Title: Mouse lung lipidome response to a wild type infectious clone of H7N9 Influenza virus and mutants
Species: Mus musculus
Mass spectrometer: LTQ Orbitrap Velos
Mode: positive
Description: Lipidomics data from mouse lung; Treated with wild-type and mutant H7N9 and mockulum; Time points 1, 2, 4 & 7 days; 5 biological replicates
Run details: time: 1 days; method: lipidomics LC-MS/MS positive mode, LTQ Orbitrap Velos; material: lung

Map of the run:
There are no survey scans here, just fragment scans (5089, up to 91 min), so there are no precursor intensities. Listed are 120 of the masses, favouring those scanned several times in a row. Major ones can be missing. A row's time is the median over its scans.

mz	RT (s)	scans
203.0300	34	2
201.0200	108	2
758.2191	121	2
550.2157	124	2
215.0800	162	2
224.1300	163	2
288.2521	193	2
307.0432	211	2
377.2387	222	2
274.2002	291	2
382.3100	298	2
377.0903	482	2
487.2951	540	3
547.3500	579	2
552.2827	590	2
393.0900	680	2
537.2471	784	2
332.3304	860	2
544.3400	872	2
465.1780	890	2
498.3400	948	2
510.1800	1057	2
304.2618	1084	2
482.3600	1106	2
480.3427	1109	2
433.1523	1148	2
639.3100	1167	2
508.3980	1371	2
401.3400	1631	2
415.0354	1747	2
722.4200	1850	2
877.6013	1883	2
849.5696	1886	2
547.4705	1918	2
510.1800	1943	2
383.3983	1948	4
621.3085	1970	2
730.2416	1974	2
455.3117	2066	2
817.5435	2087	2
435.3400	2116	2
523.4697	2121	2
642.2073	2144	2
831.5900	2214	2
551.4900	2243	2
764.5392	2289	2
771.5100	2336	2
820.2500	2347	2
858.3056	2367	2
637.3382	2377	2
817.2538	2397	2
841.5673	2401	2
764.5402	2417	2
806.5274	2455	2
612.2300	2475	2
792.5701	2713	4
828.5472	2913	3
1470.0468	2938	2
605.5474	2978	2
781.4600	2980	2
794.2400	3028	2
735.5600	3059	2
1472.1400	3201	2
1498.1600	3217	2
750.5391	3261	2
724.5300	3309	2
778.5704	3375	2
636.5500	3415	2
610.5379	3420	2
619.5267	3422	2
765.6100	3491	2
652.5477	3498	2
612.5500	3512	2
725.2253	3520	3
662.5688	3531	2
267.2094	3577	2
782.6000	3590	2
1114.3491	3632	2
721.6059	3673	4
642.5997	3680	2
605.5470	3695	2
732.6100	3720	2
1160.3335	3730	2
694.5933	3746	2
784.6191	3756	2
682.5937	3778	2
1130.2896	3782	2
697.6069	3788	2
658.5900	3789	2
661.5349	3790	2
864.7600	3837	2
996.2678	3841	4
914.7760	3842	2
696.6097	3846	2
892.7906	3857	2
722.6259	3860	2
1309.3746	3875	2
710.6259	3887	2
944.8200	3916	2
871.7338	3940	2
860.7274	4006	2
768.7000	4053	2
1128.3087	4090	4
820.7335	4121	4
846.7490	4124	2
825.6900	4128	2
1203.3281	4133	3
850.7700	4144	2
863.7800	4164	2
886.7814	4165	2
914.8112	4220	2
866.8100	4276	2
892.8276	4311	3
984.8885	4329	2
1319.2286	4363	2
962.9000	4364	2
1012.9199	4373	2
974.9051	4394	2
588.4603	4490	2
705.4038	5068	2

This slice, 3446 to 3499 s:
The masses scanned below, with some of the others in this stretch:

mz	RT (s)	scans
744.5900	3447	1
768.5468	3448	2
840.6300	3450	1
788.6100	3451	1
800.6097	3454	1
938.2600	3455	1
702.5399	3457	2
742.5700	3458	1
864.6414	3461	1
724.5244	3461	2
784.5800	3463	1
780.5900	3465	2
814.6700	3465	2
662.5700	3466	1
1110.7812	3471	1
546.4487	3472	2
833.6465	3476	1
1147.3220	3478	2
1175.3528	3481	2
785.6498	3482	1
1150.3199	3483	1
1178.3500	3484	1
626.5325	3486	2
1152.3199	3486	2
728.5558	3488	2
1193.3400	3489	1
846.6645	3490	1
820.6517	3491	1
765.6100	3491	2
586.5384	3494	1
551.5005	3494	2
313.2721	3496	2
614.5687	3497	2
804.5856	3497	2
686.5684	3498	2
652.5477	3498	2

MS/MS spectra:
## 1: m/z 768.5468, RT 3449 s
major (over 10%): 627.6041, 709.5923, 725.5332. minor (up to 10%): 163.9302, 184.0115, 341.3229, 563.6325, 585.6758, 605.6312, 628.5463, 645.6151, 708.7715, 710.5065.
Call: The ion is C41H80NNaO8P+. A better scan would help confirm this. Much of the strong signal is not assigned to this ion.

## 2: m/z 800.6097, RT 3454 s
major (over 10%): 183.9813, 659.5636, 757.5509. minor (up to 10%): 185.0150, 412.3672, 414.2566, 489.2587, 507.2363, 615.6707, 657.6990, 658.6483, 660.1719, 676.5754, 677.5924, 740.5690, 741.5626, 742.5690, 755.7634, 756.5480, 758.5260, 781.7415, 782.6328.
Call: Tentative composition C45H87NO8P+. A better scan would help confirm this.

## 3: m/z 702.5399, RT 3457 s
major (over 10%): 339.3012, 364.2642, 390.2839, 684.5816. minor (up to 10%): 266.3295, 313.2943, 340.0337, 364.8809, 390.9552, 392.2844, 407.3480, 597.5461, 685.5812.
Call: Tentative composition C39H77NO7P+. Class: Glycerophospholipids.

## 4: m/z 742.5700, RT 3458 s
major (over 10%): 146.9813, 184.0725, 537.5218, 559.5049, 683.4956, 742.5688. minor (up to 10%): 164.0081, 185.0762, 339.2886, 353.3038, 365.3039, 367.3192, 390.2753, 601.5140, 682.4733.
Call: Tentative composition C40H82NNaO7P+. Class: Glycerophospholipids.

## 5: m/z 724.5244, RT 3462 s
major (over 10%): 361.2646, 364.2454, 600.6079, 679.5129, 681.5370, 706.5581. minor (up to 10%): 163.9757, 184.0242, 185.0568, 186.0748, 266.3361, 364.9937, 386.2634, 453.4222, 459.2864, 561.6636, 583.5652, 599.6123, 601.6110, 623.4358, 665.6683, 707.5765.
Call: Tentative composition C41H75NO7P+.

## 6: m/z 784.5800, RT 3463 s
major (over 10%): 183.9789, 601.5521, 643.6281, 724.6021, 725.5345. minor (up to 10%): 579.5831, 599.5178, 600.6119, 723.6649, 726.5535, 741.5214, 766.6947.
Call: A weak lead: PC 36:3, C44H82NO8P, [M+H]+. A better scan would help confirm this.

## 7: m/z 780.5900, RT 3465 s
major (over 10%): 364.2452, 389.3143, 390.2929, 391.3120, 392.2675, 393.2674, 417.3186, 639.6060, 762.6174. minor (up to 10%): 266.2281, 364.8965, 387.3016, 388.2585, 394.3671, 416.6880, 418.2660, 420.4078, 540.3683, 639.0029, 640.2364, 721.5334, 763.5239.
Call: The ion is C45H83NO7P+. A better scan would help confirm this.

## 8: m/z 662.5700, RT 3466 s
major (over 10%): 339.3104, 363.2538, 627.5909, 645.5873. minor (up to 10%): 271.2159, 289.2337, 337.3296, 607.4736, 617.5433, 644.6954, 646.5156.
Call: Tentative composition C41H76NO5+. A better scan would help confirm this. Much of the strong signal is not assigned to this ion.

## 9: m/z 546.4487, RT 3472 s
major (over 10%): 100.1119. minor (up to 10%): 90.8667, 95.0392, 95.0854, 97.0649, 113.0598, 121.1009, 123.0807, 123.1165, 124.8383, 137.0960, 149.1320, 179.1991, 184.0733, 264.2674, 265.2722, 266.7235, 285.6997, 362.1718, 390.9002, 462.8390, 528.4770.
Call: Fragments: 123.1165 C9H15+, 123.0807 C8H11O+, 100.1119 C6H14N+. Tentative composition C34H60NO4+.

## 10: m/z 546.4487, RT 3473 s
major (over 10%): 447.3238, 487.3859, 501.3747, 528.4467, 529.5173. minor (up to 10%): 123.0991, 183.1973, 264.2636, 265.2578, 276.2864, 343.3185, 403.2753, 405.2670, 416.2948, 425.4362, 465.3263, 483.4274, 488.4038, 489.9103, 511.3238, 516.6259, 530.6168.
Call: Tentative composition C34H60NO4+. Much of the strong signal is not assigned to this ion.

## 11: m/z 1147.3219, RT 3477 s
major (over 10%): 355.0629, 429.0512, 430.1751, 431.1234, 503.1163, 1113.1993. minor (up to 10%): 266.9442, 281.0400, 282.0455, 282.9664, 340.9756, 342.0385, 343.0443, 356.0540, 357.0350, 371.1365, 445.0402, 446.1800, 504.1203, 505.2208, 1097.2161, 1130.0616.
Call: Peaks explained: 431.1234 C27H20NaO4+, 357.0350 C19H10NaO6+, 355.0629 C13H16NaO10+, 281.0400 C14H10NaO5+. Tentative composition C54H60NaO26+. Much of the strong signal is not assigned to this ion.

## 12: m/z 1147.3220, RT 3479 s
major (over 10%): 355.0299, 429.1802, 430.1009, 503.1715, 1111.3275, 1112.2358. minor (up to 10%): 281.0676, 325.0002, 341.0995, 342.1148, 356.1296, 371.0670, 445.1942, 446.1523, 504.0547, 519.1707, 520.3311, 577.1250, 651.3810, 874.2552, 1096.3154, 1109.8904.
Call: Assigned product ions: 503.1715 C20H32NaO13+, 429.1802 C29H26NaO2+, 355.0299 C14H11O11+. Tentative composition C54H60NaO26+. Much of the strong signal is not assigned to this ion.

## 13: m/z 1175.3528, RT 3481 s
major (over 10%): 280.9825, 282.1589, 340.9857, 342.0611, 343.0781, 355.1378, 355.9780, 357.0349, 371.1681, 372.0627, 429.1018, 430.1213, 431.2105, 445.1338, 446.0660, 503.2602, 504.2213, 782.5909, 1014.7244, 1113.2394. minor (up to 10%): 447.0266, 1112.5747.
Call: Fragments: 431.2105 C17H35O12+, 429.1018 C18H21O12+, 357.0349 C19H10NaO6+, 355.1378 C17H23O8+. Tentative composition C56H64NaO26+.

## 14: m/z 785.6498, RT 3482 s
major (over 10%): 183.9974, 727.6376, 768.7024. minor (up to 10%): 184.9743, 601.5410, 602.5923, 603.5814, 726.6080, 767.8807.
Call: Tentative composition C45H90N2O6P+. Much of the strong signal is not assigned to this ion.

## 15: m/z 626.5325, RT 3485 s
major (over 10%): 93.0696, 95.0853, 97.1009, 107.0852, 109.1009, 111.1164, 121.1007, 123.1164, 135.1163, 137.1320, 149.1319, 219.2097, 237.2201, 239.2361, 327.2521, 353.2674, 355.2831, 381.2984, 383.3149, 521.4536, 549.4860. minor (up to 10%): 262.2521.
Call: Tentative composition C37H72NO6+.

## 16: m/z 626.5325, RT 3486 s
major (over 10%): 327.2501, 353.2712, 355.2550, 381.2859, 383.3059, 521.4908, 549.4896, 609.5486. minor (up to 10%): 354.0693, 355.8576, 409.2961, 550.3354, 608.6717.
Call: Tentative composition C37H72NO6+.

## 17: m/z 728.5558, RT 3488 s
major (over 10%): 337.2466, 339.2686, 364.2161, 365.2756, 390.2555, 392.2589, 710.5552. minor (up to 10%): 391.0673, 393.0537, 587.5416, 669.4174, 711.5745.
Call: Likely formula C41H78NO7P ([M+H]+, ion C41H79NO7P+). Class: Glycerophospholipids. A better scan would help confirm this.

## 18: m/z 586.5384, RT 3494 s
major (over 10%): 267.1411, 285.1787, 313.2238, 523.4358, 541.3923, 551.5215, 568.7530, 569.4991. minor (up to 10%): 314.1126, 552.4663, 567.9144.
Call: Tentative composition C35H72NO5+. A better scan would help confirm this. Much of the strong signal is not assigned to this ion.

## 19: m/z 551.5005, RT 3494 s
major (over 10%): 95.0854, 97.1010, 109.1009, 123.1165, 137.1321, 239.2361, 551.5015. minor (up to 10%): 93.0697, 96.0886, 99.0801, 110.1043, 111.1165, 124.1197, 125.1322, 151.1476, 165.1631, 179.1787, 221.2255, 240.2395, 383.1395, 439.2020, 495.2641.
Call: Assigned ions: 123.1165 C9H15+, 109.1009 C8H13+, 97.1010 C7H13+, 95.0854 C7H11+. The ion is C35H67O4+.

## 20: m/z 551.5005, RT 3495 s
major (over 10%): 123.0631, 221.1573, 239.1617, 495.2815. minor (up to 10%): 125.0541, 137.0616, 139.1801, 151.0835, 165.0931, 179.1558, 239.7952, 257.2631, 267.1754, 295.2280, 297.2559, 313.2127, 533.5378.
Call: The ion is C35H67O4+. A better scan would help confirm this.

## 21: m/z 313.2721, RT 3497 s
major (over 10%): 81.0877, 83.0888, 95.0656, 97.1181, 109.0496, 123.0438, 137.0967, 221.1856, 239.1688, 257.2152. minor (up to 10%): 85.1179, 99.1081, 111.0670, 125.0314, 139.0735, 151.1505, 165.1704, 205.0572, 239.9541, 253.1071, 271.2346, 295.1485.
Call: Tentative composition C19H37O3+. A better scan would help confirm this. Much of the strong signal is not assigned to this ion.

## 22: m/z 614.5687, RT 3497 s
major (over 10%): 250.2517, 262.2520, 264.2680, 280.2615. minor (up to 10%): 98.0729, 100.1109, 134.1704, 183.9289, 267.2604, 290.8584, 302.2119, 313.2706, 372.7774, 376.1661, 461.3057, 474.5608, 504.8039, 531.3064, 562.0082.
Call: Tentative composition C37H76NO5+. A better scan would help confirm this.

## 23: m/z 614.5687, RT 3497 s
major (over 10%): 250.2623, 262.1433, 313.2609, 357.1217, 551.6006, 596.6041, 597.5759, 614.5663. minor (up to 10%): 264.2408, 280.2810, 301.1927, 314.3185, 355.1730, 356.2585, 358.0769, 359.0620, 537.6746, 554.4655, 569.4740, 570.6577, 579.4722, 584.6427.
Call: Tentative composition C37H76NO5+. A better scan would help confirm this. Much of the strong signal is not assigned to this ion.

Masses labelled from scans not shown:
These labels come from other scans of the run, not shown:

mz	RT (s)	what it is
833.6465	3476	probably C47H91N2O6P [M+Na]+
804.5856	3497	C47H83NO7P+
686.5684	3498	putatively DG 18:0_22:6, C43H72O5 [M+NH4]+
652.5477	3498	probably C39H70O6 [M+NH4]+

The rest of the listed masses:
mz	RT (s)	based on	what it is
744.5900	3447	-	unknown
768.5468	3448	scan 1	probably C41H80NNaO8P+ (the spectrum may be mixed)
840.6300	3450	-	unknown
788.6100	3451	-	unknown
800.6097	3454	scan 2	tentatively C45H87NO8P+
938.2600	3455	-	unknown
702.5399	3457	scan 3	tentatively C39H77NO7P+
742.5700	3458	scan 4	tentatively C40H82NNaO7P+
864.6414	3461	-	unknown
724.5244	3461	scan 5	tentatively C41H75NO7P+
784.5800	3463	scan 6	tentatively PC 36:3, C44H82NO8P [M+H]+
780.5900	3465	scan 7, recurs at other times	probably C45H83NO7P+ (perhaps background, or a peak's tail)
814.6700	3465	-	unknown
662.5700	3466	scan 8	tentatively C41H76NO5+ (the spectrum may be mixed)
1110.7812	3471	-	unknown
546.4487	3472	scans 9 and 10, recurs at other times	tentatively C34H60NO4+ (perhaps background, or a peak's tail)
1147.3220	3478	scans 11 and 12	tentatively C54H60NaO26+ (the spectrum may be mixed)
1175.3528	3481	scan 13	tentatively C56H64NaO26+
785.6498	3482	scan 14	tentatively C45H90N2O6P+ (the spectrum may be mixed)
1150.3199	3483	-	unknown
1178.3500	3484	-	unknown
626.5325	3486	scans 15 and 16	tentatively C37H72NO6+
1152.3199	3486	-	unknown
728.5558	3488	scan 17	probably C41H78NO7P [M+H]+
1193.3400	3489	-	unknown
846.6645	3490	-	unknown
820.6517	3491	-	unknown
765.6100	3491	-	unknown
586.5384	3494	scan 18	tentatively C35H72NO5+ (the spectrum may be mixed)
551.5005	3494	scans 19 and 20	C35H67O4+
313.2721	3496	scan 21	tentatively C19H37O3+ (the spectrum may be mixed)
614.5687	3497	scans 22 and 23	tentatively C37H76NO5+